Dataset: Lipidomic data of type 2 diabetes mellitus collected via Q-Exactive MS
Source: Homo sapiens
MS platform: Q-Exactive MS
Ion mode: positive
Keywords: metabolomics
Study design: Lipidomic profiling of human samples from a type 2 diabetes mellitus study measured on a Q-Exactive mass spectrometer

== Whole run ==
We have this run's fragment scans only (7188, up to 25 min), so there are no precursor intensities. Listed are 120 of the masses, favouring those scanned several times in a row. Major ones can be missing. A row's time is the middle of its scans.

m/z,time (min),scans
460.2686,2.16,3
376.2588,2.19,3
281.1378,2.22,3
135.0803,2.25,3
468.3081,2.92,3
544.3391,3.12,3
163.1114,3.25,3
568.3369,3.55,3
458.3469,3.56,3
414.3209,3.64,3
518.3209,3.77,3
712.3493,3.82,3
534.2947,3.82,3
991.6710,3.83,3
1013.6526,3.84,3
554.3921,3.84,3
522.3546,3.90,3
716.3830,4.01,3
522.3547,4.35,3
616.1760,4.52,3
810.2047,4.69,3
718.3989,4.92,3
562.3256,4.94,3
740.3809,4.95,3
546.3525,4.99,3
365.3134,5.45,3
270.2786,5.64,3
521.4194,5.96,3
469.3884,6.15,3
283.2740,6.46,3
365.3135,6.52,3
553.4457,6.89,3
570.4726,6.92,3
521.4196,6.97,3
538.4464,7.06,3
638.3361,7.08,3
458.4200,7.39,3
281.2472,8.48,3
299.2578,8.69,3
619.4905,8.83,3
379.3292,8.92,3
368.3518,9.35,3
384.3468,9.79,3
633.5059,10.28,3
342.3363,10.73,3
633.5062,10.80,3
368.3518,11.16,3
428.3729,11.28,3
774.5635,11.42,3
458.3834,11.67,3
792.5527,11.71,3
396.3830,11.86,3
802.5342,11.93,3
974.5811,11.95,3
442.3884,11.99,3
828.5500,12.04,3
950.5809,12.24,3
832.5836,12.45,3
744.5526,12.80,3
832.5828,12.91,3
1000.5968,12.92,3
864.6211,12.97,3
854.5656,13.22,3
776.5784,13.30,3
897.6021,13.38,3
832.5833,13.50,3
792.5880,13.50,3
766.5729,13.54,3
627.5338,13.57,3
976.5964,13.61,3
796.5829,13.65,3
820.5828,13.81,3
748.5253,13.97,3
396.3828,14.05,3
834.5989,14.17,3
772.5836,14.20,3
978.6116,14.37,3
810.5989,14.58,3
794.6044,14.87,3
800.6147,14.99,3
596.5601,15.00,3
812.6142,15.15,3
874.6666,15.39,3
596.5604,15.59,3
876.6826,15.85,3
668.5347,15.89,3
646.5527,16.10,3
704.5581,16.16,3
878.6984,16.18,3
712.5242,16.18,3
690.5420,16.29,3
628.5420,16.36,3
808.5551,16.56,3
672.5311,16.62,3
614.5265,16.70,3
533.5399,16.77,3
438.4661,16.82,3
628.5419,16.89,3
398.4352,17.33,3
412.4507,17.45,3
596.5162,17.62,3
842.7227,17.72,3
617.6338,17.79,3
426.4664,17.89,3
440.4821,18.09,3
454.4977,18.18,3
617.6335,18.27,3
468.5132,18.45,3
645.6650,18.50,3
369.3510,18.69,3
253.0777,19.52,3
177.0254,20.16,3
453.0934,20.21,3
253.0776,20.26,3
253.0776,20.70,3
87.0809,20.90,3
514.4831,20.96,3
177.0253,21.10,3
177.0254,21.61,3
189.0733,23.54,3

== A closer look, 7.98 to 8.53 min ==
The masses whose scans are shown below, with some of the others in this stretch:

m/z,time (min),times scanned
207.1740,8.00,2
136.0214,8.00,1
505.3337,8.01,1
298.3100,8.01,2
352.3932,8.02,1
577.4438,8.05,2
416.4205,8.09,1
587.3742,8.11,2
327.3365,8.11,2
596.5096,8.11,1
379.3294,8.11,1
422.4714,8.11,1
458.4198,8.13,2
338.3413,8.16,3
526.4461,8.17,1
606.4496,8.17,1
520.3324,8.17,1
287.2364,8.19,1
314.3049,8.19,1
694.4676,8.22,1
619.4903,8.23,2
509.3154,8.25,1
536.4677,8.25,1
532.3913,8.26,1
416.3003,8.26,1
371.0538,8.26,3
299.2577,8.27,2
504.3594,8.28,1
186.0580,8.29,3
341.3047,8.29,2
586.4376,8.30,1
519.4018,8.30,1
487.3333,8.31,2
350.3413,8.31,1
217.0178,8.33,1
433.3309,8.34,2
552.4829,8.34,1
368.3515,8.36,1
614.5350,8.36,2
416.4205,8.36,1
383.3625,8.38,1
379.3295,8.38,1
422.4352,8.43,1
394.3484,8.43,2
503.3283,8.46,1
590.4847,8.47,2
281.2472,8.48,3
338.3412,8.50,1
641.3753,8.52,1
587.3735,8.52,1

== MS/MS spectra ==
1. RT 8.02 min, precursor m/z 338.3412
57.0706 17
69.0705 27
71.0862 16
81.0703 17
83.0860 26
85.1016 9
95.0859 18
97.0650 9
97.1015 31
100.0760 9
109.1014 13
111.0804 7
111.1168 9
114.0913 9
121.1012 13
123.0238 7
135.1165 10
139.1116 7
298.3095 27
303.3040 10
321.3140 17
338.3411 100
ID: Tentatively the lipid FA 22:1 amide (C22H43NO, [M+H]+). (p = 0.57).
Peak assignments:
338.3411 precursor
139.1116 C9H15O+
135.1165 C10H15+
121.1012 C9H13+
114.0913 C6H12NO+
111.1168 C8H15+
111.0804 C7H11O+
109.1014 C8H13+
100.0760 C5H10NO+
97.1015 C7H13+
97.0650 C6H9O+
95.0859 C7H11+
85.1016 C6H13+
83.0860 C6H11+
81.0703 C6H9+
71.0862 C5H11+
69.0705 C5H9+
57.0706 C4H9+

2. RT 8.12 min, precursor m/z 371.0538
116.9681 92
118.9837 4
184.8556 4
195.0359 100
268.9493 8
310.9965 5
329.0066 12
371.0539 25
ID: Reads as metal adduct ion. (p = 0.78)

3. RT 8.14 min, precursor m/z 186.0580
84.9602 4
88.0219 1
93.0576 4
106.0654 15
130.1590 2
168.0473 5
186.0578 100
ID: Ion formula probably C8H12NO2S+. (p = 0.62).
Peak assignments:
186.0578 precursor
168.0473 C8H10NOS+
106.0654 C7H8N+
93.0576 C6H7N+•
88.0219 C3H6NS+

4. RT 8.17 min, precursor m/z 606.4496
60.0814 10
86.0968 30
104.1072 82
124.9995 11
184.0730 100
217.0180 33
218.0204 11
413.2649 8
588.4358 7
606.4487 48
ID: Level 3: LPC 24:1 | C32H64NO7P | [M+H]+.
Peak assignments:
606.4487 precursor
184.0730 C5H15NO4P+
124.9995 C2H6O4P+
104.1072 C5H14NO+
86.0968 C5H12N+
60.0814 C3H10N+

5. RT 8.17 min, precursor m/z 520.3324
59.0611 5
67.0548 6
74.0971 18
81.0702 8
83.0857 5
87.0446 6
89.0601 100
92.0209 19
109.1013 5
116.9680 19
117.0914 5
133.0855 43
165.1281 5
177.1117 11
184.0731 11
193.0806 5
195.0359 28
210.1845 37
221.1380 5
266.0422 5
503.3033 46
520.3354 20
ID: Tentatively undecaethylene glycol, OCCOCCOCCOCCOCCOCCOCCOCCOCCOCCOCCO (C22H46O12, [M+NH4]+). (p = 0.58).
Candidates for C22H46O12 [M+NH4]+, with the chance of each:
undecaethylene glycol, OCCOCCOCCOCCOCCOCCOCCOCCOCCOCCOCCO: 58%
not listed: 42%
Peak assignments:
520.3354 precursor
221.1380 C10H21O5+
177.1117 C8H17O4+
165.1281 C11H17O+
133.0855 C6H13O3+
117.0914 C6H13O2+
109.1013 C8H13+
89.0601 C4H9O2+
87.0446 C4H7O2+
83.0857 C6H11+
81.0702 C6H9+
67.0548 C5H7+

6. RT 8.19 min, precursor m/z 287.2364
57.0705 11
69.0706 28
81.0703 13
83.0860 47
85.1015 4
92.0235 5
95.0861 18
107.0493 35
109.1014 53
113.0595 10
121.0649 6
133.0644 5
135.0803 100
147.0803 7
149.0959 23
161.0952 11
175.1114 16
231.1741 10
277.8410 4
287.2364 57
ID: Composition C20H31O+; not identified further. (p = 1.00).
Peak assignments:
287.2364 precursor
231.1741 C16H23O+
175.1114 C12H15O+
149.0959 C10H13O+
147.0803 C10H11O+
135.0803 C9H11O+
133.0644 C9H9O+
121.0649 C8H9O+
109.1014 C8H13+
107.0493 C7H7O+
95.0861 C7H11+
85.1015 C6H13+
83.0860 C6H11+
81.0703 C6H9+
69.0706 C5H9+
57.0705 C4H9+

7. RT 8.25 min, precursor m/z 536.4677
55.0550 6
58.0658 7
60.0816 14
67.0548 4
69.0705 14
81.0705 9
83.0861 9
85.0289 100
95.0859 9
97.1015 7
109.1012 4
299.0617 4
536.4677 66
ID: [M+H]+ of CAR 26:2, C33H61NO4. (p = 0.96).
Peak assignments:
536.4677 precursor
109.1012 C8H13+
97.1015 C7H13+
95.0859 C7H11+
85.0289 C4H5O2+
83.0861 C6H11+
81.0705 C6H9+
69.0705 C5H9+
67.0548 C5H7+
60.0816 C3H10N+
58.0658 C3H8N+
55.0550 C4H7+

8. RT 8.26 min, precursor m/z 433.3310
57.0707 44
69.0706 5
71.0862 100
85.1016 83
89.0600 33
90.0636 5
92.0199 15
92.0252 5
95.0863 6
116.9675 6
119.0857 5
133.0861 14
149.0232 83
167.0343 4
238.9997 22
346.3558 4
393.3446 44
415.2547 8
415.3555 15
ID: Likely formula C27H44O4 ([M+H]+, ion C27H45O4+). (p = 0.74).
Peak assignments:
167.0343 C8H7O4+
149.0232 C8H5O3+
119.0857 C9H11+
95.0863 C7H11+
85.1016 C6H13+
71.0862 C5H11+
69.0706 C5H9+
57.0707 C4H9+

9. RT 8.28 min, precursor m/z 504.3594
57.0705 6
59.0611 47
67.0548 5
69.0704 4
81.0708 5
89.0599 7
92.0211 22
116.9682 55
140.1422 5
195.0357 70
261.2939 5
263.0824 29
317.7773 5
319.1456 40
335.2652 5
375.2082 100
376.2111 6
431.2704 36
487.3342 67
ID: Composition C30H51NO3P+; not identified further. This ion alone may not settle the call. (p = 0.95).
Peak assignments:
487.3342 C30H48O3P+
375.2082 C22H32O3P+
319.1456 C18H24O3P+
81.0708 C6H9+
69.0704 C5H9+
67.0548 C5H7+
57.0705 C4H9+

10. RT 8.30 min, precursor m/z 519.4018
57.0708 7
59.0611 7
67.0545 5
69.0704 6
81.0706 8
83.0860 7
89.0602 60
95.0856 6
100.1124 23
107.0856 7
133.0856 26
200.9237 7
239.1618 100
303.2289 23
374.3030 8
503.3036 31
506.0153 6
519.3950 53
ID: Small ions: 107.0856 C8H11+, 100.1124 C6H14N+, 95.0856 C7H11+, 89.0602 C4H9O2+, 83.0860 C6H11+, 69.0704 C5H9+, 67.0545 C5H7+.

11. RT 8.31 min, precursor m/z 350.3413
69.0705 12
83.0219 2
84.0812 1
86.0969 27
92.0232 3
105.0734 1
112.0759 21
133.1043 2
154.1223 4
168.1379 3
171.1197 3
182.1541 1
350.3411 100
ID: Tentatively the lipid FA 18:1 amide of piperidine (C23H43NO, [M+H]+). (p = 0.50).
Peak assignments:
350.3411 precursor
182.1541 C11H20NO+
168.1379 C10H18NO+
154.1223 C9H16NO+
112.0759 C6H10NO+
86.0969 C5H12N+
84.0812 C5H10N+
69.0705 C5H9+

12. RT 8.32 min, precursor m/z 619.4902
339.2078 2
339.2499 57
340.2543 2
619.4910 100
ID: Ion formula probably C36H68NaO6+. This scan alone may not settle the call.

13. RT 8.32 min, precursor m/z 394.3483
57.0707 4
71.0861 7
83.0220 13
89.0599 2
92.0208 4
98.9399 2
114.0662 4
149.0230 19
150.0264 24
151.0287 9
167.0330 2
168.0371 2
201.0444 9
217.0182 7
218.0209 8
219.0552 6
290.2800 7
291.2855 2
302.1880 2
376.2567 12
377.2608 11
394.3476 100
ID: Small ions: 114.0662 C4H8N3O+, 89.0599 C4H9O2+, 71.0861 C5H11+.

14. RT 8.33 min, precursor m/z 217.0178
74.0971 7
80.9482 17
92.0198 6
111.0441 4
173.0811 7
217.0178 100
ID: Reads as inorganic or metal-containing ion. This scan alone may not settle the call. (p = 0.78)

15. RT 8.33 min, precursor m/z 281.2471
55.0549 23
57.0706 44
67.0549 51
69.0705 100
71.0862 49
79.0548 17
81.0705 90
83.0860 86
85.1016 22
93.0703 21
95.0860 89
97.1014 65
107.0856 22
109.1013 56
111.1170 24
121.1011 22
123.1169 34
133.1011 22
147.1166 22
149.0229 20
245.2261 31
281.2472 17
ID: Composition C18H33O2+; not identified further. (p = 1.00). Likely class: Fatty Acyls.
Peak assignments:
281.2472 precursor
245.2261 C18H29+
147.1166 C11H15+
133.1011 C10H13+
123.1169 C9H15+
121.1011 C9H13+
111.1170 C8H15+
109.1013 C8H13+
107.0856 C8H11+
97.1014 C7H13+
95.0860 C7H11+
93.0703 C7H9+
85.1016 C6H13+
83.0860 C6H11+
81.0705 C6H9+
79.0548 C6H7+
71.0862 C5H11+
69.0705 C5H9+
67.0549 C5H7+
57.0706 C4H9+
55.0549 C4H7+

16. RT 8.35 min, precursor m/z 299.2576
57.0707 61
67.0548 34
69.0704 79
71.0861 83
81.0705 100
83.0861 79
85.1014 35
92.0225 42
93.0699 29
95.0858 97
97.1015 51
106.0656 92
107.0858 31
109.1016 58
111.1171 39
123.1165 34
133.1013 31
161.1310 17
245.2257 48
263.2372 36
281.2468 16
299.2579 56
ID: Composition C18H35O3+; not identified further. (p = 1.00).
Candidates, with the chance of each:
FA 18:1+1O, CCCCCCCCC1OC1CCCCCCCC(=O)O as [M+H]+: 25%
9,10-Dihydroxystearic acid, CCCCCCCCC(O)C(O)CCCCCCCC(=O)O as [M+H-H2O]+: 5%
not listed: 70%
Peak assignments:
299.2579 precursor
263.2372 C18H31O+
133.1013 C10H13+
123.1165 C9H15+
111.1171 C8H15+
109.1016 C8H13+
107.0858 C8H11+
97.1015 C7H13+
95.0858 C7H11+
93.0699 C7H9+
85.1014 C6H13+
83.0861 C6H11+
81.0705 C6H9+
71.0861 C5H11+
69.0704 C5H9+
67.0548 C5H7+
57.0707 C4H9+

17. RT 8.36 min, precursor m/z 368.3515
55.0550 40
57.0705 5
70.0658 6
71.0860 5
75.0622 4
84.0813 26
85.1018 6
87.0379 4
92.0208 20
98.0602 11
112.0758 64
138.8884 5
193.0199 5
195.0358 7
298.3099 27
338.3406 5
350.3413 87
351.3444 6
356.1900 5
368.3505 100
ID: Precursor loses H2O to 350.3413. Small ions: 112.0758 C6H10NO+, 98.0602 C5H8NO+, 85.1018 C6H13+, 84.0813 C5H10N+, 71.0860 C5H11+, 57.0705 C4H9+.

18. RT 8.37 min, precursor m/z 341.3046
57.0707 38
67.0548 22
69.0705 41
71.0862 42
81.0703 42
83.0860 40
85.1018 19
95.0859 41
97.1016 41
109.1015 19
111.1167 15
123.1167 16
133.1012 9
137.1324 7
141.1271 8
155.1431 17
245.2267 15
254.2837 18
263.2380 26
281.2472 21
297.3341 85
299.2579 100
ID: Likely formula C21H40O3 ([M+H]+, ion C21H41O3+). (p = 0.90).
Peak assignments:
299.2579 C18H35O3+
281.2472 C18H33O2+
263.2380 C18H31O+
245.2267 C18H29+
155.1431 C10H19O+
141.1271 C9H17O+
137.1324 C10H17+
133.1012 C10H13+
123.1167 C9H15+
111.1167 C8H15+
109.1015 C8H13+
97.1016 C7H13+
95.0859 C7H11+
85.1018 C6H13+
83.0860 C6H11+
81.0703 C6H9+
71.0862 C5H11+
69.0705 C5H9+
67.0548 C5H7+
57.0707 C4H9+

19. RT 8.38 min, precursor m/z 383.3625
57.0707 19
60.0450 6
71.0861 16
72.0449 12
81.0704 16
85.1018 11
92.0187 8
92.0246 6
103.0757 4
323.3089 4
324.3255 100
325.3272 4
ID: Small ions: 92.0246 C4H2N3+, 85.1018 C6H13+, 81.0704 C6H9+, 72.0449 C3H6NO+, 71.0861 C5H11+, 60.0450 C2H6NO+.

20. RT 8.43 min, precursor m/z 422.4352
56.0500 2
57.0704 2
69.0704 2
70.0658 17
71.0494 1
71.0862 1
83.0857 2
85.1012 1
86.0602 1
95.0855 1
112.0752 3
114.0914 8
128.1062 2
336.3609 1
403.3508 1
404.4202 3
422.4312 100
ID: Formula candidates: C28H56NO+, score 0.67. If right, neutral C28H55NO, [M+H]+. Under C28H56NO+: fragments: 114.0914 C6H12NO+, 112.0752 C6H10NO+, 95.0855 C7H11+, 86.0602 C4H8NO+, 85.1012 C6H13+, 83.0857 C6H11+, 71.0862 C5H11+, 71.0494 C4H7O+, 70.0658 C4H8N+, 69.0704 C5H9+, 57.0704 C4H9+, 56.0500 C3H6N+.

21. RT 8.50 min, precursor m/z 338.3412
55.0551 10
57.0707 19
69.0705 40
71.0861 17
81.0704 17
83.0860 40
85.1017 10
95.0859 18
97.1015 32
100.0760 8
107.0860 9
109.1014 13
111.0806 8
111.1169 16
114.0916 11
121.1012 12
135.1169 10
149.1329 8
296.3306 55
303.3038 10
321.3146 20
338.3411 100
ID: Composition C22H44NO+; not identified further. May be an in-source fragment. (p = 1.00).
Peak assignments:
338.3411 precursor
149.1329 C11H17+
135.1169 C10H15+
121.1012 C9H13+
114.0916 C6H12NO+
111.1169 C8H15+
111.0806 C7H11O+
109.1014 C8H13+
107.0860 C8H11+
100.0760 C5H10NO+
97.1015 C7H13+
95.0859 C7H11+
85.1017 C6H13+
83.0860 C6H11+
81.0704 C6H9+
71.0861 C5H11+
69.0705 C5H9+
57.0707 C4H9+
55.0551 C4H7+

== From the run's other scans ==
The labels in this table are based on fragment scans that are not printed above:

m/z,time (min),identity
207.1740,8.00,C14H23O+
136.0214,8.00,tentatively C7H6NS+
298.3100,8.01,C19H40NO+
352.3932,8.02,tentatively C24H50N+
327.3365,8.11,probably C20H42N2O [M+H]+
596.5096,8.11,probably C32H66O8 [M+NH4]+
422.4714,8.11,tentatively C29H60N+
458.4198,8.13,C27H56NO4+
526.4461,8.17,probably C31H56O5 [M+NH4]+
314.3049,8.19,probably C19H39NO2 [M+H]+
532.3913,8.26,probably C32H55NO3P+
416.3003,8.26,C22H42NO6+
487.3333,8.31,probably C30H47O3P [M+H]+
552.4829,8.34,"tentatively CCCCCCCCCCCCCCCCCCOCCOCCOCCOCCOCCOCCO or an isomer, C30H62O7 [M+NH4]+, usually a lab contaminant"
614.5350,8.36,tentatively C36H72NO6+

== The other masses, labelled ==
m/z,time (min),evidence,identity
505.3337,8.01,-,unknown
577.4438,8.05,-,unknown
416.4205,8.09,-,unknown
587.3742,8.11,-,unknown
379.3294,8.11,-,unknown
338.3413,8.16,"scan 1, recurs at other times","tentatively FA 22:1 amide, C22H43NO [M+H]+, usually a lab contaminant (perhaps background, or a peak's tail)"
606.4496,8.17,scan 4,"LPC 24:1, C32H64NO7P [M+H]+"
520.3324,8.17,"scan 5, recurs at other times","tentatively undecaethylene glycol, C22H46O12 [M+NH4]+, usually a lab contaminant (perhaps background, or a peak's tail)"
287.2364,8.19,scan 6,C20H31O+
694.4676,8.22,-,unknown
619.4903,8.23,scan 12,tentatively C36H68NaO6+
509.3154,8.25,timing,probably [M+Na]+ of the molecule that gives 487.3333 (C30H47O3P)
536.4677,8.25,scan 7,"CAR 26:2, C33H61NO4 [M+H]+"
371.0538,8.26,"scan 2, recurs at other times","probably a metal adduct ion (perhaps background, or a peak's tail)"
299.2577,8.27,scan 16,C18H35O3+
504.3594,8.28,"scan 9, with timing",probably [M+NH4]+ of the molecule that gives 487.3333 (C30H47O3P)
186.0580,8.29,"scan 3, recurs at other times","tentatively C8H12NO2S+ (perhaps background, or a peak's tail)"
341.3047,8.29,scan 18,probably C21H40O3 [M+H]+
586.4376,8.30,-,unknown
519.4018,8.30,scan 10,unknown
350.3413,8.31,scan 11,"tentatively FA 18:1 amide of piperidine, C23H43NO [M+H]+"
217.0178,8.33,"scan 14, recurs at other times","probably an inorganic or metal-containing ion (perhaps background, or a peak's tail)"
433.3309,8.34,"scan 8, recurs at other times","probably C27H44O4 [M+H]+ (perhaps background, or a peak's tail)"
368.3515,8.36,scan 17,unknown
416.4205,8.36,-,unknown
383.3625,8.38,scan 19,unknown
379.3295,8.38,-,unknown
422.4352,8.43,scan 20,unknown
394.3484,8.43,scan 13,unknown
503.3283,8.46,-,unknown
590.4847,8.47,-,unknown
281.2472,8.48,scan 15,C18H33O2+
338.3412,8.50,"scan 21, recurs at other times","C22H44NO+ (perhaps background, or a peak's tail)"
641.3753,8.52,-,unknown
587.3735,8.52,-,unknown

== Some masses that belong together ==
- At 8.31 min, 3 masses probably come from one molecule, C30H47O3P: 487.3333 [M+H]+, 509.3154 [M+Na]+ and 504.3594 [M+NH4]+.